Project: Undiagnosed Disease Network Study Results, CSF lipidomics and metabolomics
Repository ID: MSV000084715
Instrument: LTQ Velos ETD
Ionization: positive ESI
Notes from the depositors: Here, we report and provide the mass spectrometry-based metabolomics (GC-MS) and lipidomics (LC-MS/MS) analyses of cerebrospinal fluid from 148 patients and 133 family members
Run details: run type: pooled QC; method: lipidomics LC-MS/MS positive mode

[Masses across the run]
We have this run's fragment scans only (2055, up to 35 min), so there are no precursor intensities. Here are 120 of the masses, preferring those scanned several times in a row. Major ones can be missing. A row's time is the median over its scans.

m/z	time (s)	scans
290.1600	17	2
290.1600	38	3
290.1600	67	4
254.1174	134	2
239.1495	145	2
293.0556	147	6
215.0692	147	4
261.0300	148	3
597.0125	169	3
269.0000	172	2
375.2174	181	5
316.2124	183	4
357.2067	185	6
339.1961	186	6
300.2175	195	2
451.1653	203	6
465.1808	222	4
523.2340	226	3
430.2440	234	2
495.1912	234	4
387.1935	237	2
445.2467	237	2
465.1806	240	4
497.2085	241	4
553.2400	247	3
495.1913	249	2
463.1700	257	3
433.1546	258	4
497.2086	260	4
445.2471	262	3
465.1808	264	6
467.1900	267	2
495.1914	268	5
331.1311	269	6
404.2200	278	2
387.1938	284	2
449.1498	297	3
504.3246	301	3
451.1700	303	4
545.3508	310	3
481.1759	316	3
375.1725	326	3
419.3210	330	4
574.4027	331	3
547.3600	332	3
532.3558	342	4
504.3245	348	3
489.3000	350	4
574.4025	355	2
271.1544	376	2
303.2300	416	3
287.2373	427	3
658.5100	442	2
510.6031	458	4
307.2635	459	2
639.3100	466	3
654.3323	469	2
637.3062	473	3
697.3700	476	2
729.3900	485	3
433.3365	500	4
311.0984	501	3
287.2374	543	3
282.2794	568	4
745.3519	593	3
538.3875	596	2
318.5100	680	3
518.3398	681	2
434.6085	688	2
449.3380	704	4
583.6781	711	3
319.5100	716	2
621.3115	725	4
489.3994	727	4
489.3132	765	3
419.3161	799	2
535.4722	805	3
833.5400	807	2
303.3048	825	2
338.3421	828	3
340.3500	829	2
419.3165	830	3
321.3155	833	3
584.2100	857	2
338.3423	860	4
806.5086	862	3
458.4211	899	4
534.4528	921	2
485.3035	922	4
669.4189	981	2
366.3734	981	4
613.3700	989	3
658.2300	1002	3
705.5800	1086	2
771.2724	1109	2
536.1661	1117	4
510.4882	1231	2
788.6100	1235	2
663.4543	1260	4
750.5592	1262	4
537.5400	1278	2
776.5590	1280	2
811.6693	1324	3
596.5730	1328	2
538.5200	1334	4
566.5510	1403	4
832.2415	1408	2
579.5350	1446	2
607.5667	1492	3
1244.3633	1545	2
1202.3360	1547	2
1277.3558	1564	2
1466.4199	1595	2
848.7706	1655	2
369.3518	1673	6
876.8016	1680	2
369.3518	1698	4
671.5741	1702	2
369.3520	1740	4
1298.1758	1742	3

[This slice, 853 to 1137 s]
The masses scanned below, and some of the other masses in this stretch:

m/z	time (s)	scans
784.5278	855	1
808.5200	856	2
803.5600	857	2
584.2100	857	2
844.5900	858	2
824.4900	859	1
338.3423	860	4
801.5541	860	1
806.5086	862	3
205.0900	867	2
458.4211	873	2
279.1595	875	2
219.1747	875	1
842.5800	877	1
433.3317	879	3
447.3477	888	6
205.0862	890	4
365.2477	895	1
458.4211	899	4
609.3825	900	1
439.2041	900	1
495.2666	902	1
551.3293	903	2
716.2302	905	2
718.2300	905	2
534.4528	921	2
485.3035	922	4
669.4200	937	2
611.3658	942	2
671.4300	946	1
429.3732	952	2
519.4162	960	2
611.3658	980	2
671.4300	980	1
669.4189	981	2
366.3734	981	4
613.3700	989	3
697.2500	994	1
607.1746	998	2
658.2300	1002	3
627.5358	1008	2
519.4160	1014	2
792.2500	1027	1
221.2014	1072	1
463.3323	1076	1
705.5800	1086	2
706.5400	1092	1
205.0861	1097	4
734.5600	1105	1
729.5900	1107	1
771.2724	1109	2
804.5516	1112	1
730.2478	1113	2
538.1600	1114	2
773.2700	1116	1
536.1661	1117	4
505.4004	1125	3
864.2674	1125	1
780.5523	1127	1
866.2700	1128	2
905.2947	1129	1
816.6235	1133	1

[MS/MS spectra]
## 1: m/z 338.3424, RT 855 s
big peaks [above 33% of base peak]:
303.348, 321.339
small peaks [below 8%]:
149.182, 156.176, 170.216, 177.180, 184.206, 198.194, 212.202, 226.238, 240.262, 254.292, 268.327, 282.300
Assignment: Ion formula probably C22H44NO+. Confidence 0.59.
Annotated peaks: m/z 212.202 C13H26NO+ (C9H18 lost)

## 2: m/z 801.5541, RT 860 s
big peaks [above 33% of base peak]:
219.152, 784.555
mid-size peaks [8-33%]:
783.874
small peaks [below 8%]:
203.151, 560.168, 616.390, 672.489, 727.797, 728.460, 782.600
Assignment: Ion formula probably C48H73N4O6+. This scan alone may not settle the call. Some main peaks are unassigned, so the spectrum may be mixed.

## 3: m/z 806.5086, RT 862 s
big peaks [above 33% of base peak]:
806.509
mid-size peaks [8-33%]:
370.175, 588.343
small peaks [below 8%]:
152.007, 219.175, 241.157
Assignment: Tentatively CC(C)Cc1cc(Cn2c(=O)n(Cc3cc(CC(C)C)c(O)c(C(C)(C)C)c3)c(=O)n(Cc3cc(CC(C)C)c(O)c(C(C)(C)C)c3)c2=O)cc(C(C)(C)C)c1O or a related isomer (C48H69N3O6, [M+Na]+). Confidence 0.51. Likely class: Benzene and substituted derivatives.
Annotated peaks: m/z 806.509 C48H69N3NaO6+ precursor; m/z 370.175 C18H25N3NaO4+; m/z 241.157 C15H22NaO+; m/z 219.175 C15H23O+; m/z 152.007 C3H3N3NaO3+

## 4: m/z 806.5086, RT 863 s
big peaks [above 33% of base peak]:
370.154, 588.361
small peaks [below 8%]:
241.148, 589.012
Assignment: Ion formula probably C48H69N3NaO6+. This scan alone may not settle the call.

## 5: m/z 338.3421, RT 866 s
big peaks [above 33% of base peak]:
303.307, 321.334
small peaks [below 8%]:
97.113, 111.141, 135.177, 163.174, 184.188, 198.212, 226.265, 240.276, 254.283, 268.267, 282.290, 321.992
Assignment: Ion formula C22H44NO+; adduct and structure open. This scan alone may not settle the call. Some main peaks are unassigned, so the spectrum may be mixed.

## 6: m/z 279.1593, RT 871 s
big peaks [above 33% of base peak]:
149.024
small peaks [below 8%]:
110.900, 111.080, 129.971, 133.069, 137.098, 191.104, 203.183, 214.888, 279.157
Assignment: C16H23O4+; most likely C16H22O4 as [M+H]+. No structure assigned. Confidence 0.82. Likely class: Benzene and substituted derivatives. This scan alone may not settle the call.
Annotated peaks: m/z 279.157 C16H23O4+ precursor; m/z 149.024 C8H5O3+ (C8H18O lost)

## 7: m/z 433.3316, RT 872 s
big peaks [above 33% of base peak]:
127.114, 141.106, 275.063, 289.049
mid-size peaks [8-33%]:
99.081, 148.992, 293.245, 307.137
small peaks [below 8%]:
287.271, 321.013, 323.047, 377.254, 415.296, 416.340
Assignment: Ion formula probably C27H45O4+. This scan alone may not settle the call. Some main peaks are unassigned, so the spectrum may be mixed.

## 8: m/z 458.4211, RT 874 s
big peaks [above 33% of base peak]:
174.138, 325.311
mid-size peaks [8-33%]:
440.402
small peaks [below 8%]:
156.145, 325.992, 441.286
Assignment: Ion formula probably C27H56NO4+. Confidence 0.68.
Annotated peaks: m/z 325.311 C21H41O2+ (C6H15NO2 lost)

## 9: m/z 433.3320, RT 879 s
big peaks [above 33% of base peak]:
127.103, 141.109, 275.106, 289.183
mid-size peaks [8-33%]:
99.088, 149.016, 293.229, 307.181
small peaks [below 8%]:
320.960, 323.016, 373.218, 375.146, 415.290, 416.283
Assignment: Ion formula probably C27H45O4+. This scan alone may not settle the call. Some main peaks are unassigned, so the spectrum may be mixed.

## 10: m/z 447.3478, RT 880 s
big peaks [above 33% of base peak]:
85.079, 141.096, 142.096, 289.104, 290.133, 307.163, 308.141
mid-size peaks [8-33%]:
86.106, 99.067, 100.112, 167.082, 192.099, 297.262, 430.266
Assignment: Ion formula probably C28H47O4+. This scan alone may not settle the call. Some main peaks are unassigned, so the spectrum may be mixed.

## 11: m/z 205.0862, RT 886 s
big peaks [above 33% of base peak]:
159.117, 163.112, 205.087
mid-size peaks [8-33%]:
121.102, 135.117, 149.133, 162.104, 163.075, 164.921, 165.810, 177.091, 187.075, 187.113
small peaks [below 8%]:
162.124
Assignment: Ion formula probably C12H13O3+. This scan alone may not settle the call.

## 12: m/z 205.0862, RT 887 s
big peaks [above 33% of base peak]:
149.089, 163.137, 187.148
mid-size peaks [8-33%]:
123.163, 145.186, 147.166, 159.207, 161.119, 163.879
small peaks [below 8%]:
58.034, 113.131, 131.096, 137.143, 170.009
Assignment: Ion formula probably C12H13O3+. This scan alone may not settle the call. Some main peaks are unassigned, so the spectrum may be mixed.

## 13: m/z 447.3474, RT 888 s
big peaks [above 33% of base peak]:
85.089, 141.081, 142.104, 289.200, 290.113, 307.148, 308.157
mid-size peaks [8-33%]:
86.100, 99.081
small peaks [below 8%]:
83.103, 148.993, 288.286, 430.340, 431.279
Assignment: Ion formula probably C28H47O4+. This scan alone may not settle the call. Some main peaks are unassigned, so the spectrum may be mixed.

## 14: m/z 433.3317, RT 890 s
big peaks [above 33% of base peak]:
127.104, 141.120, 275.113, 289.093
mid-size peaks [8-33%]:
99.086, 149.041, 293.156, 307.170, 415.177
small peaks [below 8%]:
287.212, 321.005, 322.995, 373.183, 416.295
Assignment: Ion formula probably C27H45O4+. This scan alone may not settle the call. Some main peaks are unassigned, so the spectrum may be mixed.

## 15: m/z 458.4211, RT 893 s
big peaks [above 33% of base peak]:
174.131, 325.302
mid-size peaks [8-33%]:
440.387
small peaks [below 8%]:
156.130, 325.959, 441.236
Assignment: Ion formula probably C27H56NO4+. This scan alone may not settle the call.

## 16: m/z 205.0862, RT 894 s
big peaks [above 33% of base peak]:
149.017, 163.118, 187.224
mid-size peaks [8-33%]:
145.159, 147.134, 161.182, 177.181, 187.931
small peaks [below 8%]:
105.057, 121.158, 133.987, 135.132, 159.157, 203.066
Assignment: Ion formula probably C12H13O3+. This scan alone may not settle the call. Some main peaks are unassigned, so the spectrum may be mixed.

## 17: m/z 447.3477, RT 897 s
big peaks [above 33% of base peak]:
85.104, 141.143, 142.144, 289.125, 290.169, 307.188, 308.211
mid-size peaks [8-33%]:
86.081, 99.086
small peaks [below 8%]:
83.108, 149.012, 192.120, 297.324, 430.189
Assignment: Ion formula probably C28H47O4+. This scan alone may not settle the call. Some main peaks are unassigned, so the spectrum may be mixed.

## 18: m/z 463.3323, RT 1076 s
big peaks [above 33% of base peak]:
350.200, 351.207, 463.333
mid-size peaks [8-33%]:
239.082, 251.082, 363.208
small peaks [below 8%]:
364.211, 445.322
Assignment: Tentatively 1,4-bis(octylamino)anthracene-9,10-dione, CCCCCCCCNc1ccc(NCCCCCCCC)c2c1C(=O)c1ccccc1C2=O or a related isomer (C30H42N2O2, [M+H]+). Confidence 0.52. Likely class: Anthracenes.
Candidates for C30H42N2O2 [M+H]+, with the chance of each: 0.26 1,4-bis(octylamino)anthracene-9,10-dione, CCCCCCCCNc1ccc(NCCCCCCCC)c2c1C(=O)c1ccccc1C2=O; 0.26 1,4-bis(2-ethylhexylamino)anthracene-9,10-dione, CCCCC(CC)CNc1ccc(NCC(CC)CCCC)c2c1C(=O)c1ccccc1C2=O; 0.48 something else
Annotated peaks: m/z 463.333 C30H43N2O2+ precursor; m/z 363.208 C23H27N2O2+ (C7H16 lost); m/z 351.207 C22H27N2O2+ (C8H16 lost); m/z 350.200 C22H26N2O2+•; m/z 251.082 C15H11N2O2+; m/z 239.082 C14H11N2O2+

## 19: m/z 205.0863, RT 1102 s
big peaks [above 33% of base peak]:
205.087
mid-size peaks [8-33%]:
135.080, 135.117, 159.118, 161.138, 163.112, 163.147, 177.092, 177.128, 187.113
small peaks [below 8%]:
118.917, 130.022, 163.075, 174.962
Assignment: Ion formula probably C12H13O3+. This scan alone may not settle the call.

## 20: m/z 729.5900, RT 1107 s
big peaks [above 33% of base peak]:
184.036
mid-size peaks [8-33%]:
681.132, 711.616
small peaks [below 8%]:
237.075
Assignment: Ion formula C41H82N2O6P+; adduct and structure open. This scan alone may not settle the call.

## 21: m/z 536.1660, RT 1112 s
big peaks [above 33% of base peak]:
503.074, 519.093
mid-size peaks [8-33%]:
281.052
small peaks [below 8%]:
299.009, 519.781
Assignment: Likely siloxane background ion. This scan alone may not settle the call. Confidence 0.93.

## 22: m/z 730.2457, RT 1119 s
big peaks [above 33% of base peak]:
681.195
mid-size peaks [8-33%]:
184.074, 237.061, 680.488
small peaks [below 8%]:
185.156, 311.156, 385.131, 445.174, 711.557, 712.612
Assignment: Tentative formulas, best first: C34H40N3O15+, score 0.17. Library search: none.

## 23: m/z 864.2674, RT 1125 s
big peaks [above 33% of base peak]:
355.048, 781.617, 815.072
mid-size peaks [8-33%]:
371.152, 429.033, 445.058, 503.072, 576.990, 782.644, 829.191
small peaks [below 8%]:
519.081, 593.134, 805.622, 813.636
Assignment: Likely siloxane background ion. This scan alone may not settle the call. Confidence 0.93.

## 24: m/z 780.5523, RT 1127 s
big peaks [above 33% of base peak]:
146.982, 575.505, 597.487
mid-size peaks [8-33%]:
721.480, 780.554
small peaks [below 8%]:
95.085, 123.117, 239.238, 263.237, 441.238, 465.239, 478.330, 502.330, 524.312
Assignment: C42H80NNaO8P+; most likely C42H80NO8P as [M+Na]+. No structure assigned. Confidence 0.83. Likely class: Glycerophospholipids.
Annotated peaks: m/z 780.554 C42H80NNaO8P+ precursor; m/z 721.480 C39H71NaO8P+ (C3H9N lost); m/z 575.505 C37H67O4+; m/z 465.239 C23H39NaO6P+; m/z 146.982 C2H5NaO4P+

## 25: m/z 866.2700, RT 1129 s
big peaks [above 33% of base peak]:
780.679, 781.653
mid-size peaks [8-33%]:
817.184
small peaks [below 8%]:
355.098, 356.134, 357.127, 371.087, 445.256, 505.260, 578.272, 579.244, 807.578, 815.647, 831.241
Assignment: Likely siloxane background ion. This scan alone may not settle the call. Confidence 0.92.

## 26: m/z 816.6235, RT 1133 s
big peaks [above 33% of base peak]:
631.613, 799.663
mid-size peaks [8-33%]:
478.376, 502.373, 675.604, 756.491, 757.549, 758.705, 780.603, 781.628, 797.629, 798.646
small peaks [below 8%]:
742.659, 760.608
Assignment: Losses from the precursor: 2 H2O to 780.603, C3H9N to 757.549, C2H8NO4P to 675.604. Formula: undetermined. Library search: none.

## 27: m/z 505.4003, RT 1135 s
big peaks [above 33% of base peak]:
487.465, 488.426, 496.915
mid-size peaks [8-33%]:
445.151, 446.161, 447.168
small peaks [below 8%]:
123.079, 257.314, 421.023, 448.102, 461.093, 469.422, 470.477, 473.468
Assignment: Ion formula probably C30H53N2O4+. This scan alone may not settle the call.

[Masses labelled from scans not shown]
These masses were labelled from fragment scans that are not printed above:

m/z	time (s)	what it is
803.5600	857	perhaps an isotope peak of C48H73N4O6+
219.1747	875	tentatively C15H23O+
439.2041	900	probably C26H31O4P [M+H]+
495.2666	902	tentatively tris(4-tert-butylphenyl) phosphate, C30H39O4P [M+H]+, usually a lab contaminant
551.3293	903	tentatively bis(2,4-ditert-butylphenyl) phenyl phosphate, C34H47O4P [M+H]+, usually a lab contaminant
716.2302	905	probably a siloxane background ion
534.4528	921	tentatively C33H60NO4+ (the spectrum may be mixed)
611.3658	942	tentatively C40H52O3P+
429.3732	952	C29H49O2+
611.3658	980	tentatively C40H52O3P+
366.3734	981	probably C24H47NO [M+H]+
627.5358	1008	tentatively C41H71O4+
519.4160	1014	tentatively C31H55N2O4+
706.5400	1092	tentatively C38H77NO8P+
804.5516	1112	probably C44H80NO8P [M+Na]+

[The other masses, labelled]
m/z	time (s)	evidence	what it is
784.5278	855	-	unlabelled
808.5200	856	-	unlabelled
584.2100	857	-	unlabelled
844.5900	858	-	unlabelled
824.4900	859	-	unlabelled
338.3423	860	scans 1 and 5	tentatively C22H44NO+
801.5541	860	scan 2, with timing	probably [M+NH4]+ of the molecule that gives 806.5086 (C48H69N3O6), usually a lab contaminant
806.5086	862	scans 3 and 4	tentatively CC(C)Cc1cc(Cn2c(=O)n(Cc3cc(CC(C)C)c(O)c(C(C)(C)C)c3)c(=O)n(Cc3cc(CC(C)C)c(O)c(C(C)(C)C)c3)c2=O)cc(C(C)(C)C)c1O or an isomer, C48H69N3O6 [M+Na]+, usually a lab contaminant
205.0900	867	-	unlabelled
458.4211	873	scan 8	tentatively C27H56NO4+
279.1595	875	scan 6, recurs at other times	probably C16H22O4 [M+H]+ (perhaps background, or a peak's tail)
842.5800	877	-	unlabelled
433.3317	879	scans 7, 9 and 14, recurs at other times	tentatively C27H45O4+ (the spectrum may be mixed) (perhaps background, or a peak's tail)
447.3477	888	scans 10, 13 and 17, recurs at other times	tentatively C28H47O4+ (the spectrum may be mixed) (perhaps background, or a peak's tail)
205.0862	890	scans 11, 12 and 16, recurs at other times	tentatively C12H13O3+ (perhaps background, or a peak's tail)
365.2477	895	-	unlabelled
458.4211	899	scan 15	tentatively C27H56NO4+
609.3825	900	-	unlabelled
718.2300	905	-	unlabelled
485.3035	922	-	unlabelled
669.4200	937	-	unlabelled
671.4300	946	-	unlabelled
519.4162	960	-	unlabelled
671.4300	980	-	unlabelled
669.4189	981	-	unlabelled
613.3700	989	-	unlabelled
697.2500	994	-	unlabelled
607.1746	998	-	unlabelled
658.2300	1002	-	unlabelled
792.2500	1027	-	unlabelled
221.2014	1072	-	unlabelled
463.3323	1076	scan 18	tentatively 1,4-bis(octylamino)anthracene-9,10-dione or an isomer, C30H42N2O2 [M+H]+, usually a lab contaminant
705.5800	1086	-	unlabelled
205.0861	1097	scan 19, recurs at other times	tentatively C12H13O3+ (perhaps background, or a peak's tail)
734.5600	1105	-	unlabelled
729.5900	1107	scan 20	probably C41H82N2O6P+
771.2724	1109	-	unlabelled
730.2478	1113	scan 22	unlabelled
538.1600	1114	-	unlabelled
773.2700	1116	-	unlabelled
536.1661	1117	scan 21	probably a siloxane background ion
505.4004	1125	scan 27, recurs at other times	tentatively C30H53N2O4+ (perhaps background, or a peak's tail)
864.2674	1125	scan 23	probably a siloxane background ion
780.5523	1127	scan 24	probably C42H80NO8P [M+Na]+
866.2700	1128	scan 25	probably a siloxane background ion
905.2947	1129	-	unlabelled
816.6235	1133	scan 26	unlabelled

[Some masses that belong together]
- At 862 s, 2 masses probably come from one molecule, tentatively CC(C)Cc1cc(Cn2c(=O)n(Cc3cc(CC(C)C)c(O)c(C(C)(C)C)c3)c(=O)n(Cc3cc(CC(C)C)c(O)c(C(C)(C)C)c3)c2=O)cc(C(C)(C)C)c1O or an isomer (C48H69N3O6), usually a lab contaminant: 806.5086 [M+Na]+ and 801.5541 [M+NH4]+.